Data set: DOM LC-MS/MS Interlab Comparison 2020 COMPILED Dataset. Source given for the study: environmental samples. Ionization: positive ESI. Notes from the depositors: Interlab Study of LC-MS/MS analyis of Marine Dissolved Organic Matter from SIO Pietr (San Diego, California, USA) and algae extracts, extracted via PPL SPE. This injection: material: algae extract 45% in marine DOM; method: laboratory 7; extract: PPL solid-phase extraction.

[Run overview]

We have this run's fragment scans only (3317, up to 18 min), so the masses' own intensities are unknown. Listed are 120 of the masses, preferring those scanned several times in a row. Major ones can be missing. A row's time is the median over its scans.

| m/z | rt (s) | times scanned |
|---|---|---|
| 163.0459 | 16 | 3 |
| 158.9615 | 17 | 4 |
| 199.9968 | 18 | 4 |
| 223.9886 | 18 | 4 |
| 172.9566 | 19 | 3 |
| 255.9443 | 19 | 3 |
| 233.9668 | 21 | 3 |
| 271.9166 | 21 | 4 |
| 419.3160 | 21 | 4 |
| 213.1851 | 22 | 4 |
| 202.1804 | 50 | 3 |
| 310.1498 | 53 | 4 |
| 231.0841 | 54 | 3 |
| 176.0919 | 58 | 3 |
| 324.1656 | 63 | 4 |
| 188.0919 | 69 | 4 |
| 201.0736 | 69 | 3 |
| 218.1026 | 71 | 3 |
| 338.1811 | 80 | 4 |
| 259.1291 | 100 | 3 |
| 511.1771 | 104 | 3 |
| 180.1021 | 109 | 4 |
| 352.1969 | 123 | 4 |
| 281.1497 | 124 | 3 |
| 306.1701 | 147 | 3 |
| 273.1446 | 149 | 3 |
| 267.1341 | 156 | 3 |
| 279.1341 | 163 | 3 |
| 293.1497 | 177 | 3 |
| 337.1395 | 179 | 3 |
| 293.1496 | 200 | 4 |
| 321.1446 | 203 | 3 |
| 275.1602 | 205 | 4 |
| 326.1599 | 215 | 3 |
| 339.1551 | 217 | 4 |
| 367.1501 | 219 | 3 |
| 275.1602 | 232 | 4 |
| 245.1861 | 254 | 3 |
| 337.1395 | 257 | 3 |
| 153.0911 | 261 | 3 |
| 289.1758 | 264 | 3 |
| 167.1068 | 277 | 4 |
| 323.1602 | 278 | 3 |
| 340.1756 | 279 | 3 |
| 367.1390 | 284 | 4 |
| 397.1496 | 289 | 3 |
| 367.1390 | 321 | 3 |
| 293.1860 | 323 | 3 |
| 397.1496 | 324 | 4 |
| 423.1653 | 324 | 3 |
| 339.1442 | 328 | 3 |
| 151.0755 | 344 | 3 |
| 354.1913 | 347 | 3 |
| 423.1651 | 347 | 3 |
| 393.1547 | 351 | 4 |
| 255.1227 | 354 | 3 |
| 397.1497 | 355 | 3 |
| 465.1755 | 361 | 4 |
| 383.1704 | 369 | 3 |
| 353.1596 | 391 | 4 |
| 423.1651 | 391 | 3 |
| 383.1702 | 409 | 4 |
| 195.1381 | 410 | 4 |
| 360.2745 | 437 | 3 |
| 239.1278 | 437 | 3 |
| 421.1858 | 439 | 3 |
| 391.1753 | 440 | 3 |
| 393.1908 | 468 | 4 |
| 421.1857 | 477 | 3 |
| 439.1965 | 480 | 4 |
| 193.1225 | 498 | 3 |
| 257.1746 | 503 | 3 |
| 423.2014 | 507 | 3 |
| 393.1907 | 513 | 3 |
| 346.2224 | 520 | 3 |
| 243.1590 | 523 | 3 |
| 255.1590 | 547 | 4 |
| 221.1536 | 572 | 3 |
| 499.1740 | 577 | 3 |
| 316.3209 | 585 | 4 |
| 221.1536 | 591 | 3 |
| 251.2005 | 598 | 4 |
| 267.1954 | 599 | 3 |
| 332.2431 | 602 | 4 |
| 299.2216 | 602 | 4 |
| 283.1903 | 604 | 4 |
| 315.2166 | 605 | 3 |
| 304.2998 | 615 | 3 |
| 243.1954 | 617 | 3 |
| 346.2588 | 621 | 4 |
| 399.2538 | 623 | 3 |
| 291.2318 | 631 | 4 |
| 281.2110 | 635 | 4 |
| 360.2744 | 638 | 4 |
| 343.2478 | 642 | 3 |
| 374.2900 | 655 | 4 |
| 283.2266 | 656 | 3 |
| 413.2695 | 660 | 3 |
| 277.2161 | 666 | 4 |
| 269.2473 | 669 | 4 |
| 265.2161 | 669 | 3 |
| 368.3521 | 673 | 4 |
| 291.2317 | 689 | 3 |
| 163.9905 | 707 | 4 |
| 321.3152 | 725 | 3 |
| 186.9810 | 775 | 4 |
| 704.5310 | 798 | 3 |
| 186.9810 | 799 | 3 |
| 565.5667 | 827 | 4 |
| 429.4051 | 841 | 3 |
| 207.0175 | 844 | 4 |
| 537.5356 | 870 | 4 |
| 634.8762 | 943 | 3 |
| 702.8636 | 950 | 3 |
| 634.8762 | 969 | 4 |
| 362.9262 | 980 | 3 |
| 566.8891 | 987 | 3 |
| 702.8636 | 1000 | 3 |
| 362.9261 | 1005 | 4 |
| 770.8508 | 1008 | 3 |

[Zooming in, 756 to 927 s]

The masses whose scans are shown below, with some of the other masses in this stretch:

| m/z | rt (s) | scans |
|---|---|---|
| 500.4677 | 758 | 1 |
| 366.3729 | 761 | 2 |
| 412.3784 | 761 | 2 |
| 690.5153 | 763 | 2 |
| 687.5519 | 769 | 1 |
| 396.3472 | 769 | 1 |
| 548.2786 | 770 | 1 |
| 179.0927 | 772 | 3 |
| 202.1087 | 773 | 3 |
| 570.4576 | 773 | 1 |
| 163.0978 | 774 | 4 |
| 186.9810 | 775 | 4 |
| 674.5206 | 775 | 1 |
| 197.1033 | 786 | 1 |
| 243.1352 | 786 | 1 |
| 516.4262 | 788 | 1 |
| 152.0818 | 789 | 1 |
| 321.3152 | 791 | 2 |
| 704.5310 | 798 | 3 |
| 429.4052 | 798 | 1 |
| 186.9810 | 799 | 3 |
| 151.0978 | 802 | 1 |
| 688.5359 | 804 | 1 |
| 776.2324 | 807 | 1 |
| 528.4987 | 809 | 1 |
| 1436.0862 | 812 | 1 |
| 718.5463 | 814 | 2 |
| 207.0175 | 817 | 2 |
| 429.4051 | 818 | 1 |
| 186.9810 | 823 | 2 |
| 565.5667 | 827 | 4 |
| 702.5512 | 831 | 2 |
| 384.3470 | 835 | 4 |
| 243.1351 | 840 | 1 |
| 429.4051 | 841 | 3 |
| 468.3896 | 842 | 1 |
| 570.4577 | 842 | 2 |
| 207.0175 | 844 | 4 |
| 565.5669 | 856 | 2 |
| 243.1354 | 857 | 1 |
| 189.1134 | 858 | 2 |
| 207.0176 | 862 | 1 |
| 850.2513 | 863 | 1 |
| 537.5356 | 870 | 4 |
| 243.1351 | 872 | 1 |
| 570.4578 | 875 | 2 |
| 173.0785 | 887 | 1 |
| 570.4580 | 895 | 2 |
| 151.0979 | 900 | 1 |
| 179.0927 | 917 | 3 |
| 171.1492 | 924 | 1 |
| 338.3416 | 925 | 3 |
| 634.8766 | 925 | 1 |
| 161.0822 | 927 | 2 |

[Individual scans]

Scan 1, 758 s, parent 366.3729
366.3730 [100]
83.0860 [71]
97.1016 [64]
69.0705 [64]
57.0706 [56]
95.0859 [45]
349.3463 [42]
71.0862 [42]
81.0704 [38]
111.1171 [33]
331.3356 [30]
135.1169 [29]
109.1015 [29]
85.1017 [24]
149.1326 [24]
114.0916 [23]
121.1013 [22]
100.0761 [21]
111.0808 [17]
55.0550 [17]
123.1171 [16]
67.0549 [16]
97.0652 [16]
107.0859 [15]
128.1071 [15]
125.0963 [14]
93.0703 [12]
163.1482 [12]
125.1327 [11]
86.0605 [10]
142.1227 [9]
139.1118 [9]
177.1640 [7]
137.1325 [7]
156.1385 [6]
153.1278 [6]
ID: Composition C24H48NO+; not identified further. Estimated probability 1.00. Class: Fatty Acyls.
Annotated peaks: m/z 366.3730 precursor | m/z 177.1640 C13H21+ | m/z 163.1482 C12H19+ | m/z 156.1385 C9H18NO+ | m/z 153.1278 C10H17O+ | m/z 149.1326 C11H17+ | m/z 142.1227 C8H16NO+ | m/z 139.1118 C9H15O+ | m/z 137.1325 C10H17+ | m/z 135.1169 C10H15+ | m/z 128.1071 C7H14NO+ | m/z 125.1327 C9H17+ | m/z 125.0963 C8H13O+ | m/z 123.1171 C9H15+ | m/z 121.1013 C9H13+ | m/z 114.0916 C6H12NO+ | m/z 111.1171 C8H15+ | m/z 111.0808 C7H11O+ | m/z 109.1015 C8H13+ | m/z 107.0859 C8H11+ | m/z 100.0761 C5H10NO+ | m/z 97.1016 C7H13+ | m/z 97.0652 C6H9O+ | m/z 95.0859 C7H11+ | m/z 93.0703 C7H9+ | m/z 86.0605 C4H8NO+ | m/z 85.1017 C6H13+ | m/z 83.0860 C6H11+ | m/z 81.0704 C6H9+ | m/z 71.0862 C5H11+ | m/z 69.0705 C5H9+ | m/z 67.0549 C5H7+ | m/z 57.0706 C4H9+ | m/z 55.0550 C4H7+

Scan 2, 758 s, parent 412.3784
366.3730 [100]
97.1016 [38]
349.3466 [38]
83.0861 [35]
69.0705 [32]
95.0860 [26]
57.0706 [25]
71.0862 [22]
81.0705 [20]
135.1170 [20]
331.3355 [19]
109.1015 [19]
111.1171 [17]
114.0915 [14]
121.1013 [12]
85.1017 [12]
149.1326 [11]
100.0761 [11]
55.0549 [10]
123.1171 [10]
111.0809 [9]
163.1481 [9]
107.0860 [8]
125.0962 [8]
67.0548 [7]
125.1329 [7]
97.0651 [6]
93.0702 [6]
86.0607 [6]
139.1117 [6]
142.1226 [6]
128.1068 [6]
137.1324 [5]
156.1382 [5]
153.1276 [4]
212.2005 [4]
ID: C25H50NO3+; most likely C25H49NO3 as [M+H]+. No structure assigned. Estimated probability 0.98. Class: Fatty Acyls.
Annotated peaks: m/z 366.3730 C24H48NO+ loss of CH2O2 | m/z 349.3466 C24H45O+ loss of CH5NO2 | m/z 163.1481 C12H19+ | m/z 156.1382 C9H18NO+ | m/z 153.1276 C10H17O+ | m/z 149.1326 C11H17+ | m/z 142.1226 C8H16NO+ | m/z 139.1117 C9H15O+ | m/z 137.1324 C10H17+ | m/z 135.1170 C10H15+ | m/z 128.1068 C7H14NO+ | m/z 125.1329 C9H17+ | m/z 125.0962 C8H13O+ | m/z 123.1171 C9H15+ | m/z 121.1013 C9H13+ | m/z 114.0915 C6H12NO+ | m/z 111.1171 C8H15+ | m/z 111.0809 C7H11O+ | m/z 109.1015 C8H13+ | m/z 107.0860 C8H11+ | m/z 100.0761 C5H10NO+ | m/z 97.1016 C7H13+ | m/z 97.0651 C6H9O+ | m/z 95.0860 C7H11+ | m/z 93.0702 C7H9+ | m/z 86.0607 C4H8NO+ | m/z 85.1017 C6H13+ | m/z 83.0861 C6H11+ | m/z 81.0705 C6H9+ | m/z 71.0862 C5H11+ | m/z 69.0705 C5H9+ | m/z 67.0548 C5H7+ | m/z 57.0706 C4H9+ | m/z 55.0549 C4H7+
Structure candidates for C25H49NO3 [M+H]+, most likely first: 10% 25-amino-25-oxopentacosanoic acid, NC(=O)CCCCCCCCCCCCCCCCCCCCCCCC(=O)O | 90% other

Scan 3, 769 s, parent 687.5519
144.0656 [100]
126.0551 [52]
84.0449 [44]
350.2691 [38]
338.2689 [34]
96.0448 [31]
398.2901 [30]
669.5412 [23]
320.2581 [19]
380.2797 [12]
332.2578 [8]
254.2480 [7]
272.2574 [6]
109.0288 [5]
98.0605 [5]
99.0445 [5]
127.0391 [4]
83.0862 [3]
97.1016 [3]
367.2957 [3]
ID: C38H75N2O8+; most likely C38H74N2O8 as [M+H]+. No structure assigned. Estimated probability 0.82.
Annotated peaks: m/z 669.5412 C38H73N2O7+ loss of H2O | m/z 398.2901 C22H40NO5+ | m/z 350.2691 C21H36NO3+ | m/z 338.2689 C20H36NO3+ | m/z 254.2480 C16H32NO+ | m/z 144.0656 C6H10NO3+ | m/z 126.0551 C6H8NO2+ | m/z 109.0288 C6H5O2+ | m/z 99.0445 C5H7O2+ | m/z 98.0605 C5H8NO+ | m/z 96.0448 C5H6NO+ | m/z 84.0449 C4H6NO+
Structure candidates for C38H74N2O8 [M+H]+, most likely first: 6% CC(C)CCCCCCCCCCC(O)CC(=O)NC1C(O)OC(CO)C(O)C1NC(=O)CC(O)CCCCCCCCCCC(C)C (in silico) | 5% CCCCCCCCCCCCCC(O)CC(=O)NC1C(O)OC(CO)C(O)C1NC(=O)CC(O)CCCCCCCCCCCCC (in silico) | 89% other

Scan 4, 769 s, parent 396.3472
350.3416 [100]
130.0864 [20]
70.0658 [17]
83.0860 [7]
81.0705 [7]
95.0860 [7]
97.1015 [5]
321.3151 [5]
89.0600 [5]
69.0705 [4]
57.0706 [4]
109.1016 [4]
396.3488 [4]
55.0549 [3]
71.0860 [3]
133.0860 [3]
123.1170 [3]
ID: Composition C24H46NO3+; not identified further.

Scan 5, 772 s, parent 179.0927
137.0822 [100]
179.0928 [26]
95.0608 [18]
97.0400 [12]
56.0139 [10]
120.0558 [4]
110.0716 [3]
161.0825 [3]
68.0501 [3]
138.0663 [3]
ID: Composition C8H11N4O+; not identified further. Estimated probability 1.00.
Annotated peaks: m/z 179.0928 precursor | m/z 137.0822 C6H9N4+ loss of C2H2O | m/z 120.0558 C6H6N3+ loss of C2H5NO | m/z 97.0400 C4H5N2O+ loss of C4H6N2 | m/z 95.0608 C5H7N2+ loss of C3H4N2O | m/z 56.0139 C2H2NO+ loss of C6H9N3

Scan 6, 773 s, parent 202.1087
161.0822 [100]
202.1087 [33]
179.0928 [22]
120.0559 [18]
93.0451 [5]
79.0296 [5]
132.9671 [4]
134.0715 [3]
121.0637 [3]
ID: Composition C10H12N5+; not identified further. Estimated probability 0.99.
Annotated peaks: m/z 202.1087 precursor | m/z 161.0822 C8H9N4+ loss of C2H3N | m/z 120.0559 C6H6N3+ loss of C4H6N2 | m/z 93.0451 C5H5N2+ loss of C5H7N3 | m/z 79.0296 C4H3N2+ loss of C6H9N3

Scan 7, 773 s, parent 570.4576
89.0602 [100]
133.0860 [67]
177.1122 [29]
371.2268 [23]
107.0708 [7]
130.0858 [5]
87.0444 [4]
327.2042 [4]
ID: C29H64NO9+; most likely C29H60O9 as [M+NH4]+. No structure assigned. Estimated probability 0.95. Class: Organooxygen compounds.
Annotated peaks: m/z 177.1122 C8H17O4+ | m/z 133.0860 C6H13O3+ | m/z 107.0708 C4H11O3+ | m/z 89.0602 C4H9O2+ | m/z 87.0444 C4H7O2+
Structure candidates for C29H60O9 [M+NH4]+, most likely first: 26% CCCCCCCCCCCC(C)OCCOCCOCCOCCOCCOCCOCCOCCO | 14% CCCCCCCCCCCCCOCCOCCOCCOCCOCCOCCOCCOCCO | 4% CCCCCCCCCCC(CC)OCCOCCOCCOCCOCCOCCOCCOCCO (in silico) | 3% CCCCCCC(CCCCCC)OCCOCCOCCOCCOCCOCCOCCOCCO (in silico) | 53% other

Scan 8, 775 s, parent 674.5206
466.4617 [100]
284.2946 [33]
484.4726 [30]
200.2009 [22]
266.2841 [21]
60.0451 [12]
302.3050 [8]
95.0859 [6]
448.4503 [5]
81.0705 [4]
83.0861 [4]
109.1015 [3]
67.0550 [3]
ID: C37H72NO9+; most likely C37H71NO9 as [M+H]+. No structure assigned. Estimated probability 0.96. Class: Sphingolipids.
Annotated peaks: m/z 484.4726 C30H62NO3+ loss of C7H10O6 | m/z 284.2946 C18H38NO+ | m/z 266.2841 C18H36N+ | m/z 200.2009 C12H26NO+ | m/z 95.0859 C7H11+ | m/z 81.0705 C6H9+ | m/z 60.0451 C2H6NO+

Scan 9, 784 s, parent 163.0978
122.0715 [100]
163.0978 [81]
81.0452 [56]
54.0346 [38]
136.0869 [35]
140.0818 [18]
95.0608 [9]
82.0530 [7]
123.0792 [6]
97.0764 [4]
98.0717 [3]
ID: Composition C8H11N4+; not identified further. Estimated probability 1.00.
Annotated peaks: m/z 163.0978 precursor | m/z 136.0869 C7H10N3+ loss of HCN | m/z 122.0715 C6H8N3+ loss of C2H3N | m/z 95.0608 C5H7N2+ loss of C3H4N2 | m/z 81.0452 C4H5N2+ loss of C4H6N2 | m/z 54.0346 C3H4N+ loss of C5H7N3

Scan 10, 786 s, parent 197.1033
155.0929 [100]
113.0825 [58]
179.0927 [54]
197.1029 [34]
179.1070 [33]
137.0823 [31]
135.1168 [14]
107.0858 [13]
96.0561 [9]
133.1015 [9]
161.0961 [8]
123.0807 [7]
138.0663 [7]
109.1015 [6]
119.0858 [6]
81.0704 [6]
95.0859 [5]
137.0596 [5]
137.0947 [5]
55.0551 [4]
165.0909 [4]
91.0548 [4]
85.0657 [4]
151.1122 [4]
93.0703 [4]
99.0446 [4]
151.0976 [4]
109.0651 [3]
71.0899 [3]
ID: C8H13N4O2+; most likely C8H12N4O2 as [M+H]+. No structure assigned. Estimated probability 0.96.
Annotated peaks: m/z 197.1029 precursor | m/z 179.0927 C8H11N4O+ loss of H2O | m/z 155.0929 C6H11N4O+ loss of C2H2O | m/z 138.0663 C6H8N3O+ loss of C2H5NO | m/z 137.0823 C6H9N4+ loss of C2H4O2 | m/z 113.0825 C4H9N4+ loss of C4H4O2 | m/z 96.0561 C4H6N3+ loss of C4H7NO2 | m/z 85.0657 C5H9O+ loss of C3H4N4O | m/z 81.0704 C6H9+ loss of C2H4N4O2 | m/z 55.0551 C4H7+ loss of C4H6N4O2

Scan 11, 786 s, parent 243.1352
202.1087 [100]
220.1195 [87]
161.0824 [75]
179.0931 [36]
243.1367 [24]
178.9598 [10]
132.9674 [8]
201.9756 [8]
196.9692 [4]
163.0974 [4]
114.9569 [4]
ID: Composition C12H15N6+; not identified further. Another ion of the same compound would help confirm this. Estimated probability 0.98.
Annotated peaks: m/z 243.1367 precursor | m/z 202.1087 C10H12N5+ loss of C2H3N | m/z 161.0824 C8H9N4+ loss of C4H6N2

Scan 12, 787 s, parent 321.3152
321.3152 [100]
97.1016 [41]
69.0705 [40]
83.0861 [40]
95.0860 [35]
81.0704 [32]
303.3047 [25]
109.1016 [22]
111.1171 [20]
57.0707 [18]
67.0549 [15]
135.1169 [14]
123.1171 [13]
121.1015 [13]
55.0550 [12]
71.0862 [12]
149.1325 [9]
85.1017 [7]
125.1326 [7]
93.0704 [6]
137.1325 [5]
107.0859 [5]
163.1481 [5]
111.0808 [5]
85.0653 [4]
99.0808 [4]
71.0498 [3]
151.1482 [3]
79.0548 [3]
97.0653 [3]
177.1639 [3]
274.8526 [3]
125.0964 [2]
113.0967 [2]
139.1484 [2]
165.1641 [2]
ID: Composition C22H41O+; not identified further. Estimated probability 1.00. Class: Fatty Acyls.
Annotated peaks: m/z 321.3152 precursor | m/z 303.3047 C22H39+ loss of H2O | m/z 177.1639 C13H21+ loss of C9H20O | m/z 165.1641 C12H21+ loss of C10H20O | m/z 163.1481 C12H19+ loss of C10H22O | m/z 151.1482 C11H19+ loss of C11H22O | m/z 149.1325 C11H17+ loss of C11H24O | m/z 139.1484 C10H19+ loss of C12H22O | m/z 137.1325 C10H17+ loss of C12H24O | m/z 135.1169 C10H15+ loss of C12H26O | m/z 125.1326 C9H17+ loss of C13H24O | m/z 125.0964 C8H13O+ loss of C14H28 | m/z 123.1171 C9H15+ loss of C13H26O | m/z 121.1015 C9H13+ | m/z 113.0967 C7H13O+ | m/z 111.1171 C8H15+ | m/z 111.0808 C7H11O+ | m/z 109.1016 C8H13+ | m/z 107.0859 C8H11+ | m/z 99.0808 C6H11O+ | m/z 97.1016 C7H13+ | m/z 97.0653 C6H9O+ | m/z 95.0860 C7H11+ | m/z 93.0704 C7H9+ | m/z 85.1017 C6H13+ | m/z 85.0653 C5H9O+ | m/z 83.0861 C6H11+ | m/z 81.0704 C6H9+ | m/z 79.0548 C6H7+ | m/z 71.0862 C5H11+ | m/z 71.0498 C4H7O+ | m/z 69.0705 C5H9+ | m/z 67.0549 C5H7+ | m/z 57.0707 C4H9+ | m/z 55.0550 C4H7+

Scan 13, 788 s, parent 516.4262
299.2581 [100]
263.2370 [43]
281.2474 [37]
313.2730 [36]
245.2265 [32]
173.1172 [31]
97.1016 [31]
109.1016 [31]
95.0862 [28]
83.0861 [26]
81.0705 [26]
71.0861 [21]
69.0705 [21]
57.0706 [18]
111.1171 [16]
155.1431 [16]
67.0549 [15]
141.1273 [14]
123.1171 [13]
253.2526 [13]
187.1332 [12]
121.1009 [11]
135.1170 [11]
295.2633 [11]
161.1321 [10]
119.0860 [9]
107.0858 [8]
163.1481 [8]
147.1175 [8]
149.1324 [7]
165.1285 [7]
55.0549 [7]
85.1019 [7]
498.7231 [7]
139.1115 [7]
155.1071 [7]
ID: C29H58NO6+; most likely C29H54O6 as [M+NH4]+. No structure assigned. Estimated probability 0.95.
Annotated peaks: m/z 299.2581 C18H35O3+ | m/z 295.2633 C19H35O2+ | m/z 281.2474 C18H33O2+ | m/z 263.2370 C18H31O+ | m/z 253.2526 C17H33O+ | m/z 245.2265 C18H29+ | m/z 187.1332 C10H19O3+ | m/z 173.1172 C9H17O3+ | m/z 165.1285 C11H17O+ | m/z 163.1481 C12H19+ | m/z 161.1321 C12H17+ | m/z 155.1431 C10H19O+ | m/z 155.1071 C9H15O2+ | m/z 149.1324 C11H17+ | m/z 147.1175 C11H15+ | m/z 141.1273 C9H17O+ | m/z 139.1115 C9H15O+ | m/z 135.1170 C10H15+ | m/z 123.1171 C9H15+ | m/z 121.1009 C9H13+ | m/z 119.0860 C9H11+ | m/z 111.1171 C8H15+ | m/z 109.1016 C8H13+ | m/z 107.0858 C8H11+ | m/z 97.1016 C7H13+ | m/z 95.0862 C7H11+ | m/z 85.1019 C6H13+ | m/z 83.0861 C6H11+ | m/z 81.0705 C6H9+ | m/z 71.0861 C5H11+ | m/z 69.0705 C5H9+ | m/z 67.0549 C5H7+ | m/z 57.0706 C4H9+ | m/z 55.0549 C4H7+

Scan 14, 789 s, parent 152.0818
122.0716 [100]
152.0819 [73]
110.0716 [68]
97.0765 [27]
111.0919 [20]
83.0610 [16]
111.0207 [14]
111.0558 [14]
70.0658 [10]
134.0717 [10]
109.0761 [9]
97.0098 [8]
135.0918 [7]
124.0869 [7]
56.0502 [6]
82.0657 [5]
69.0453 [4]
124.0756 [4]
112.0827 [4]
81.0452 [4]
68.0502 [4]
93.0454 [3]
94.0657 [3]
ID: Composition C7H10N3O+; not identified further. Estimated probability 0.99.
Annotated peaks: m/z 152.0819 precursor | m/z 134.0717 C7H8N3+ loss of H2O | m/z 124.0869 C6H10N3+ loss of CO | m/z 122.0716 C6H8N3+ loss of CH2O | m/z 111.0558 C5H7N2O+ loss of C2H3N | m/z 110.0716 C5H8N3+ loss of C2H2O | m/z 109.0761 C6H9N2+ loss of HNCO | m/z 97.0765 C5H9N2+ loss of C2HNO | m/z 83.0610 C4H7N2+ loss of C3H3NO | m/z 82.0657 C5H8N+ loss of C2H2N2O | m/z 81.0452 C4H5N2+ loss of C3H5NO | m/z 70.0658 C4H8N+ loss of C3H2N2O | m/z 69.0453 C3H5N2+ loss of C4H5NO | m/z 56.0502 C3H6N+ loss of C4H4N2O

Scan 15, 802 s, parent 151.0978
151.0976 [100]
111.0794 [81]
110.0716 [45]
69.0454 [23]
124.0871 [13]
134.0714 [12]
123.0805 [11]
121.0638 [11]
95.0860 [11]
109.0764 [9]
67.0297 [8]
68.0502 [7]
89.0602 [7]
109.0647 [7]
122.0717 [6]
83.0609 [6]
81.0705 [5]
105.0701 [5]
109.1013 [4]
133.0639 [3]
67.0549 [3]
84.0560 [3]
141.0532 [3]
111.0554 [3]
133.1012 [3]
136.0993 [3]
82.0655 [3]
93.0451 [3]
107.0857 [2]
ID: Composition C7H11N4+; not identified further. Estimated probability 0.99.
Annotated peaks: m/z 151.0976 precursor | m/z 134.0714 C7H8N3+ loss of NH3 | m/z 124.0871 C6H10N3+ loss of HCN | m/z 122.0717 C6H8N3+ loss of CH3N | m/z 121.0638 C6H7N3+• | m/z 110.0716 C5H8N3+ loss of C2H3N | m/z 109.0764 C6H9N2+ loss of CH2N2 | m/z 84.0560 C3H6N3+ loss of C4H5N | m/z 83.0609 C4H7N2+ loss of C3H4N2 | m/z 69.0454 C3H5N2+ loss of C4H6N2 | m/z 68.0502 C4H6N+ loss of C3H5N3 | m/z 67.0549 C5H7+ loss of C2H4N4 | m/z 67.0297 C3H3N2+ loss of C4H8N2

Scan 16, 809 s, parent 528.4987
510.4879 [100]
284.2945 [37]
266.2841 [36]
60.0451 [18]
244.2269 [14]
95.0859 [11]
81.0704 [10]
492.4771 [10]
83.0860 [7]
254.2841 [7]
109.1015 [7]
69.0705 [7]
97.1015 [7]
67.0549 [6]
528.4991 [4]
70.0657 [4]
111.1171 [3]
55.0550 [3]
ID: C32H66NO4+; most likely C32H65NO4 as [M+H]+. No structure assigned. Estimated probability 0.98. Class: Sphingolipids.
Annotated peaks: m/z 528.4991 precursor | m/z 510.4879 C32H64NO3+ loss of H2O | m/z 266.2841 C18H36N+ | m/z 254.2841 C17H36N+ | m/z 244.2269 C14H30NO2+ | m/z 109.1015 C8H13+ | m/z 97.1015 C7H13+ | m/z 95.0859 C7H11+ | m/z 83.0860 C6H11+ | m/z 81.0704 C6H9+ | m/z 69.0705 C5H9+ | m/z 67.0549 C5H7+ | m/z 60.0451 C2H6NO+

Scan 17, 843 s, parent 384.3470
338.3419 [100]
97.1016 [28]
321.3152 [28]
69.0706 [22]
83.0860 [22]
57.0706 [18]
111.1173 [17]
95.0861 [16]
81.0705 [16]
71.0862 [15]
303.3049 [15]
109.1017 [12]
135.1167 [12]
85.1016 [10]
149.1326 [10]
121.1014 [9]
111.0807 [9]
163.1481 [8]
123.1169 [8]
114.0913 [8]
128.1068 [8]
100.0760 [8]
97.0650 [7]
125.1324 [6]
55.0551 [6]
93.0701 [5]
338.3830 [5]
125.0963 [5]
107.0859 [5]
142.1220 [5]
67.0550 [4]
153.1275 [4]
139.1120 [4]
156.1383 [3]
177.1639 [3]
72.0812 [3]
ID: C23H46NO3+; most likely C23H45NO3 as [M+H]+. No structure assigned. Estimated probability 0.98.
Annotated peaks: m/z 338.3419 C22H44NO+ loss of CH2O2 | m/z 321.3152 C22H41O+ loss of CH5NO2 | m/z 303.3049 C22H39+ | m/z 163.1481 C12H19+ | m/z 149.1326 C11H17+ | m/z 135.1167 C10H15+ | m/z 128.1068 C7H14NO+ | m/z 125.1324 C9H17+ | m/z 125.0963 C8H13O+ | m/z 123.1169 C9H15+ | m/z 121.1014 C9H13+ | m/z 114.0913 C6H12NO+ | m/z 111.1173 C8H15+ | m/z 111.0807 C7H11O+ | m/z 109.1017 C8H13+ | m/z 107.0859 C8H11+ | m/z 100.0760 C5H10NO+ | m/z 97.1016 C7H13+ | m/z 97.0650 C6H9O+ | m/z 95.0861 C7H11+ | m/z 93.0701 C7H9+ | m/z 85.1016 C6H13+ | m/z 83.0860 C6H11+ | m/z 81.0705 C6H9+ | m/z 71.0862 C5H11+ | m/z 69.0706 C5H9+ | m/z 67.0550 C5H7+ | m/z 57.0706 C4H9+ | m/z 55.0551 C4H7+

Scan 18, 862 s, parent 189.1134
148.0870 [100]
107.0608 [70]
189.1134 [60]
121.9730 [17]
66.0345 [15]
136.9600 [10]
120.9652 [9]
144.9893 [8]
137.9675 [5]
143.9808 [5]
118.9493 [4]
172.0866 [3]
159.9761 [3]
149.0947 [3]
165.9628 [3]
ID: Composition C10H13N4+; not identified further. Estimated probability 1.00.
Annotated peaks: m/z 189.1134 precursor | m/z 148.0870 C8H10N3+ loss of C2H3N | m/z 107.0608 C6H7N2+ loss of C4H6N2 | m/z 66.0345 C4H4N+ loss of C6H9N3

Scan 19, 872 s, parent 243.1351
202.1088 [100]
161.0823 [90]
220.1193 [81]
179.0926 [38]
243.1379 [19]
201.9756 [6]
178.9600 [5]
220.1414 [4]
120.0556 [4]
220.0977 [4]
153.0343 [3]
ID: Composition C12H15N6+; not identified further. Another ion of the same compound would help confirm this. Estimated probability 0.97.
Annotated peaks: m/z 243.1379 precursor | m/z 202.1088 C10H12N5+ loss of C2H3N | m/z 161.0823 C8H9N4+ loss of C4H6N2

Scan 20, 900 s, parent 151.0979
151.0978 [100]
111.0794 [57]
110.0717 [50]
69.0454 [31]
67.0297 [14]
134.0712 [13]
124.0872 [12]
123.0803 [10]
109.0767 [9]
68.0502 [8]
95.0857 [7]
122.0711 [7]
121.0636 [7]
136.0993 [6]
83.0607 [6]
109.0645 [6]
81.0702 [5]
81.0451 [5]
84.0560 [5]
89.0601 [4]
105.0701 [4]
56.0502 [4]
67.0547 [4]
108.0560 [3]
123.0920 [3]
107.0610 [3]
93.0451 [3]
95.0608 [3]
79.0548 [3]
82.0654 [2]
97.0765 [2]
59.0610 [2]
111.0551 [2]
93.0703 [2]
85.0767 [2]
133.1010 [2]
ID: Composition C7H11N4+; not identified further. Estimated probability 0.99.
Annotated peaks: m/z 151.0978 precursor | m/z 134.0712 C7H8N3+ loss of NH3 | m/z 124.0872 C6H10N3+ loss of HCN | m/z 123.0803 C6H9N3+• | m/z 122.0711 C6H8N3+ loss of CH3N | m/z 121.0636 C6H7N3+• | m/z 110.0717 C5H8N3+ loss of C2H3N | m/z 109.0767 C6H9N2+ loss of CH2N2 | m/z 109.0645 C5H7N3+• | m/z 108.0560 C5H6N3+ loss of C2H5N | m/z 107.0610 C6H7N2+ loss of CH4N2 | m/z 97.0765 C5H9N2+ loss of C2H2N2 | m/z 95.0608 C5H7N2+ loss of C2H4N2 | m/z 93.0451 C5H5N2+ loss of C2H6N2 | m/z 84.0560 C3H6N3+ loss of C4H5N | m/z 83.0607 C4H7N2+ loss of C3H4N2 | m/z 82.0654 C5H8N+ loss of C2H3N3 | m/z 81.0451 C4H5N2+ loss of C3H6N2 | m/z 69.0454 C3H5N2+ loss of C4H6N2 | m/z 68.0502 C4H6N+ loss of C3H5N3 | m/z 67.0547 C5H7+ loss of C2H4N4 | m/z 67.0297 C3H3N2+ loss of C4H8N2 | m/z 59.0610 C2H7N2+ loss of C5H4N2 | m/z 56.0502 C3H6N+ loss of C4H5N3

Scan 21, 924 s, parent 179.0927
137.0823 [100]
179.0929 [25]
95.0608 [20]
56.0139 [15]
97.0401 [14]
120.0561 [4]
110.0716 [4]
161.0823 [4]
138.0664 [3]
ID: Composition C8H11N4O+; not identified further. Estimated probability 1.00.
Annotated peaks: m/z 179.0929 precursor | m/z 161.0823 C8H9N4+ loss of H2O | m/z 137.0823 C6H9N4+ loss of C2H2O | m/z 120.0561 C6H6N3+ loss of C2H5NO | m/z 110.0716 C5H8N3+ loss of C3H3NO | m/z 97.0401 C4H5N2O+ loss of C4H6N2 | m/z 95.0608 C5H7N2+ loss of C3H4N2O | m/z 56.0139 C2H2NO+ loss of C6H9N3

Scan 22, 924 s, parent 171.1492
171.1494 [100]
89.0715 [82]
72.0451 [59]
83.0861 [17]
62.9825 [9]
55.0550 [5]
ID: C9H19N2O+; most likely C9H18N2O as [M+H]+. No structure assigned. Estimated probability 0.97.
Annotated peaks: m/z 171.1494 precursor | m/z 89.0715 C3H9N2O+ loss of C6H10 | m/z 83.0861 C6H11+ loss of C3H8N2O | m/z 72.0451 C3H6NO+ loss of C6H13N | m/z 55.0550 C4H7+ loss of C5H12N2O
Structure candidates for C9H18N2O [M+H]+, most likely first: 36% 3-Cyclohexyl-1,1-dimethylurea, CN(C)C(=O)NC1CCCCC1 | 64% other

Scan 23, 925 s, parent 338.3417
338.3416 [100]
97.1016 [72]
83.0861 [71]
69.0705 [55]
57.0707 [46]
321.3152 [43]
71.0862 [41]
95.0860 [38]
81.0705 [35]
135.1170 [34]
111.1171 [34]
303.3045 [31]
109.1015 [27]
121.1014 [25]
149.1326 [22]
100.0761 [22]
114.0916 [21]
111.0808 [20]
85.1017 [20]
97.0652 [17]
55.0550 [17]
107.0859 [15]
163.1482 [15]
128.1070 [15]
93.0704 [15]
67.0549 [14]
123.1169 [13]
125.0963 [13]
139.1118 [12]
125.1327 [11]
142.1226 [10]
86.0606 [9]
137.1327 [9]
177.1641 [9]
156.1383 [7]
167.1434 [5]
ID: Composition C22H44NO+; not identified further. Estimated probability 1.00. Class: Fatty Acyls.
Annotated peaks: m/z 338.3416 precursor | m/z 321.3152 C22H41O+ loss of NH3 | m/z 303.3045 C22H39+ loss of H2O + NH3 | m/z 177.1641 C13H21+ | m/z 167.1434 C11H19O+ loss of C11H25N | m/z 163.1482 C12H19+ | m/z 156.1383 C9H18NO+ loss of C13H26 | m/z 149.1326 C11H17+ | m/z 142.1226 C8H16NO+ loss of C14H28 | m/z 139.1118 C9H15O+ loss of C13H29N | m/z 137.1327 C10H17+ | m/z 135.1170 C10H15+ | m/z 128.1070 C7H14NO+ | m/z 125.1327 C9H17+ | m/z 125.0963 C8H13O+ | m/z 123.1169 C9H15+ | m/z 121.1014 C9H13+ | m/z 114.0916 C6H12NO+ | m/z 111.1171 C8H15+ | m/z 111.0808 C7H11O+ | m/z 109.1015 C8H13+ | m/z 107.0859 C8H11+ | m/z 100.0761 C5H10NO+ | m/z 97.1016 C7H13+ | m/z 97.0652 C6H9O+ | m/z 95.0860 C7H11+ | m/z 93.0704 C7H9+ | m/z 86.0606 C4H8NO+ | m/z 85.1017 C6H13+ | m/z 83.0861 C6H11+ | m/z 81.0705 C6H9+ | m/z 71.0862 C5H11+ | m/z 69.0705 C5H9+ | m/z 67.0549 C5H7+ | m/z 57.0707 C4H9+ | m/z 55.0550 C4H7+

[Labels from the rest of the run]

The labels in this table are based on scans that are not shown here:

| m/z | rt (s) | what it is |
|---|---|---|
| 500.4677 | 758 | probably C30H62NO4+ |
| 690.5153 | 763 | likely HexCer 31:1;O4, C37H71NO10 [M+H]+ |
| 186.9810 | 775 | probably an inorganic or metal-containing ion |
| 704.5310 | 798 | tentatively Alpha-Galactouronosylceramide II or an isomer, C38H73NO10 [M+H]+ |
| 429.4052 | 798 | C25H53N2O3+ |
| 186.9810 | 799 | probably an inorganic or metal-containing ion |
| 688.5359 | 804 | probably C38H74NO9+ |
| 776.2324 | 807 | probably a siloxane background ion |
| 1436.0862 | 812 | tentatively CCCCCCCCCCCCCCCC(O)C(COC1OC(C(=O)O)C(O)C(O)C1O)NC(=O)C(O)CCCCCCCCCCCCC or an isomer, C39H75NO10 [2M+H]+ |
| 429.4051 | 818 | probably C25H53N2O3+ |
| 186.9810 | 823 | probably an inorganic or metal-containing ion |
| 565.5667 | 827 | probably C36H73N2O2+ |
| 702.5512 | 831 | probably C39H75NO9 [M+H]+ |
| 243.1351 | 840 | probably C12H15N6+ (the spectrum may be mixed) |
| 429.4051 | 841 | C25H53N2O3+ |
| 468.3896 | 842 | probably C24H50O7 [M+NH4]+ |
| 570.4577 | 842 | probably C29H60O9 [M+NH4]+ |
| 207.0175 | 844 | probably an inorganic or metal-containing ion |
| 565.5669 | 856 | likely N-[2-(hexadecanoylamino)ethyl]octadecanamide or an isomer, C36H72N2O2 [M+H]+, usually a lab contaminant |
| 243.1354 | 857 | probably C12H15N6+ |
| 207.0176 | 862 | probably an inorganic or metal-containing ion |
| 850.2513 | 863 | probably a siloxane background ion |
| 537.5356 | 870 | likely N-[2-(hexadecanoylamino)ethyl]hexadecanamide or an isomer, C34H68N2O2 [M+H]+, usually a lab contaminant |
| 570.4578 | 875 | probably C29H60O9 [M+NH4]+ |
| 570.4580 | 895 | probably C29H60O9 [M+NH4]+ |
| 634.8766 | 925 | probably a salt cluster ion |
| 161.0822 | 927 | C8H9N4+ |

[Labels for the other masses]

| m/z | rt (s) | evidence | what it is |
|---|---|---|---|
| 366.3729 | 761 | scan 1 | C24H48NO+ |
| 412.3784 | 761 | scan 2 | probably C25H49NO3 [M+H]+ |
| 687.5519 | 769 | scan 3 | probably C38H74N2O8 [M+H]+ |
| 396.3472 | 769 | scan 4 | probably C24H46NO3+ |
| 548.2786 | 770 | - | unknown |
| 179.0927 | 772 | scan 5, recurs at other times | C8H11N4O+ (perhaps background, or a peak's tail) |
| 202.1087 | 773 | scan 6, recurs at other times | C10H12N5+ (perhaps background, or a peak's tail) |
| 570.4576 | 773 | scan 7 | probably C29H60O9 [M+NH4]+ |
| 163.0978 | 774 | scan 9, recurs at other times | C8H11N4+ (perhaps background, or a peak's tail) |
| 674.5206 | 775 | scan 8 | probably C37H71NO9 [M+H]+ |
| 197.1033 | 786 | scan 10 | probably C8H12N4O2 [M+H]+ |
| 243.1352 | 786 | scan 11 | probably C12H15N6+ |
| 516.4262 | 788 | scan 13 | probably C29H54O6 [M+NH4]+ |
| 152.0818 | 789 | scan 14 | C7H10N3O+ |
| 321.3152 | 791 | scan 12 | C22H41O+ |
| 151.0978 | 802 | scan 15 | C7H11N4+ |
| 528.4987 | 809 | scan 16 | probably C32H65NO4 [M+H]+ |
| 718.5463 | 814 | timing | probably [M+H]+ of the molecule that gives 1436.0862 (C39H75NO10) |
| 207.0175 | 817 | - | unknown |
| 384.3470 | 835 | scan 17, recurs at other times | probably C23H45NO3 [M+H]+ (perhaps background, or a peak's tail) |
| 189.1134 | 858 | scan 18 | C10H13N4+ |
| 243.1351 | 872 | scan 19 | probably C12H15N6+ |
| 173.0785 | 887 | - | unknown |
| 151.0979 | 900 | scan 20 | C7H11N4+ |
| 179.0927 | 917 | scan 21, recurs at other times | C8H11N4O+ (perhaps background, or a peak's tail) |
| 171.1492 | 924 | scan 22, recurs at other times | probably C9H18N2O [M+H]+ (perhaps background, or a peak's tail) |
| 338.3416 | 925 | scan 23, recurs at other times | C22H44NO+ (perhaps background, or a peak's tail) |

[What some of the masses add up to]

- At 812 s, 2 masses probably come from one molecule, tentatively CCCCCCCCCCCCCCCC(O)C(COC1OC(C(=O)O)C(O)C(O)C1O)NC(=O)C(O)CCCCCCCCCCCCC or an isomer (C39H75NO10): 1436.0862 [2M+H]+ and 718.5463 [M+H]+.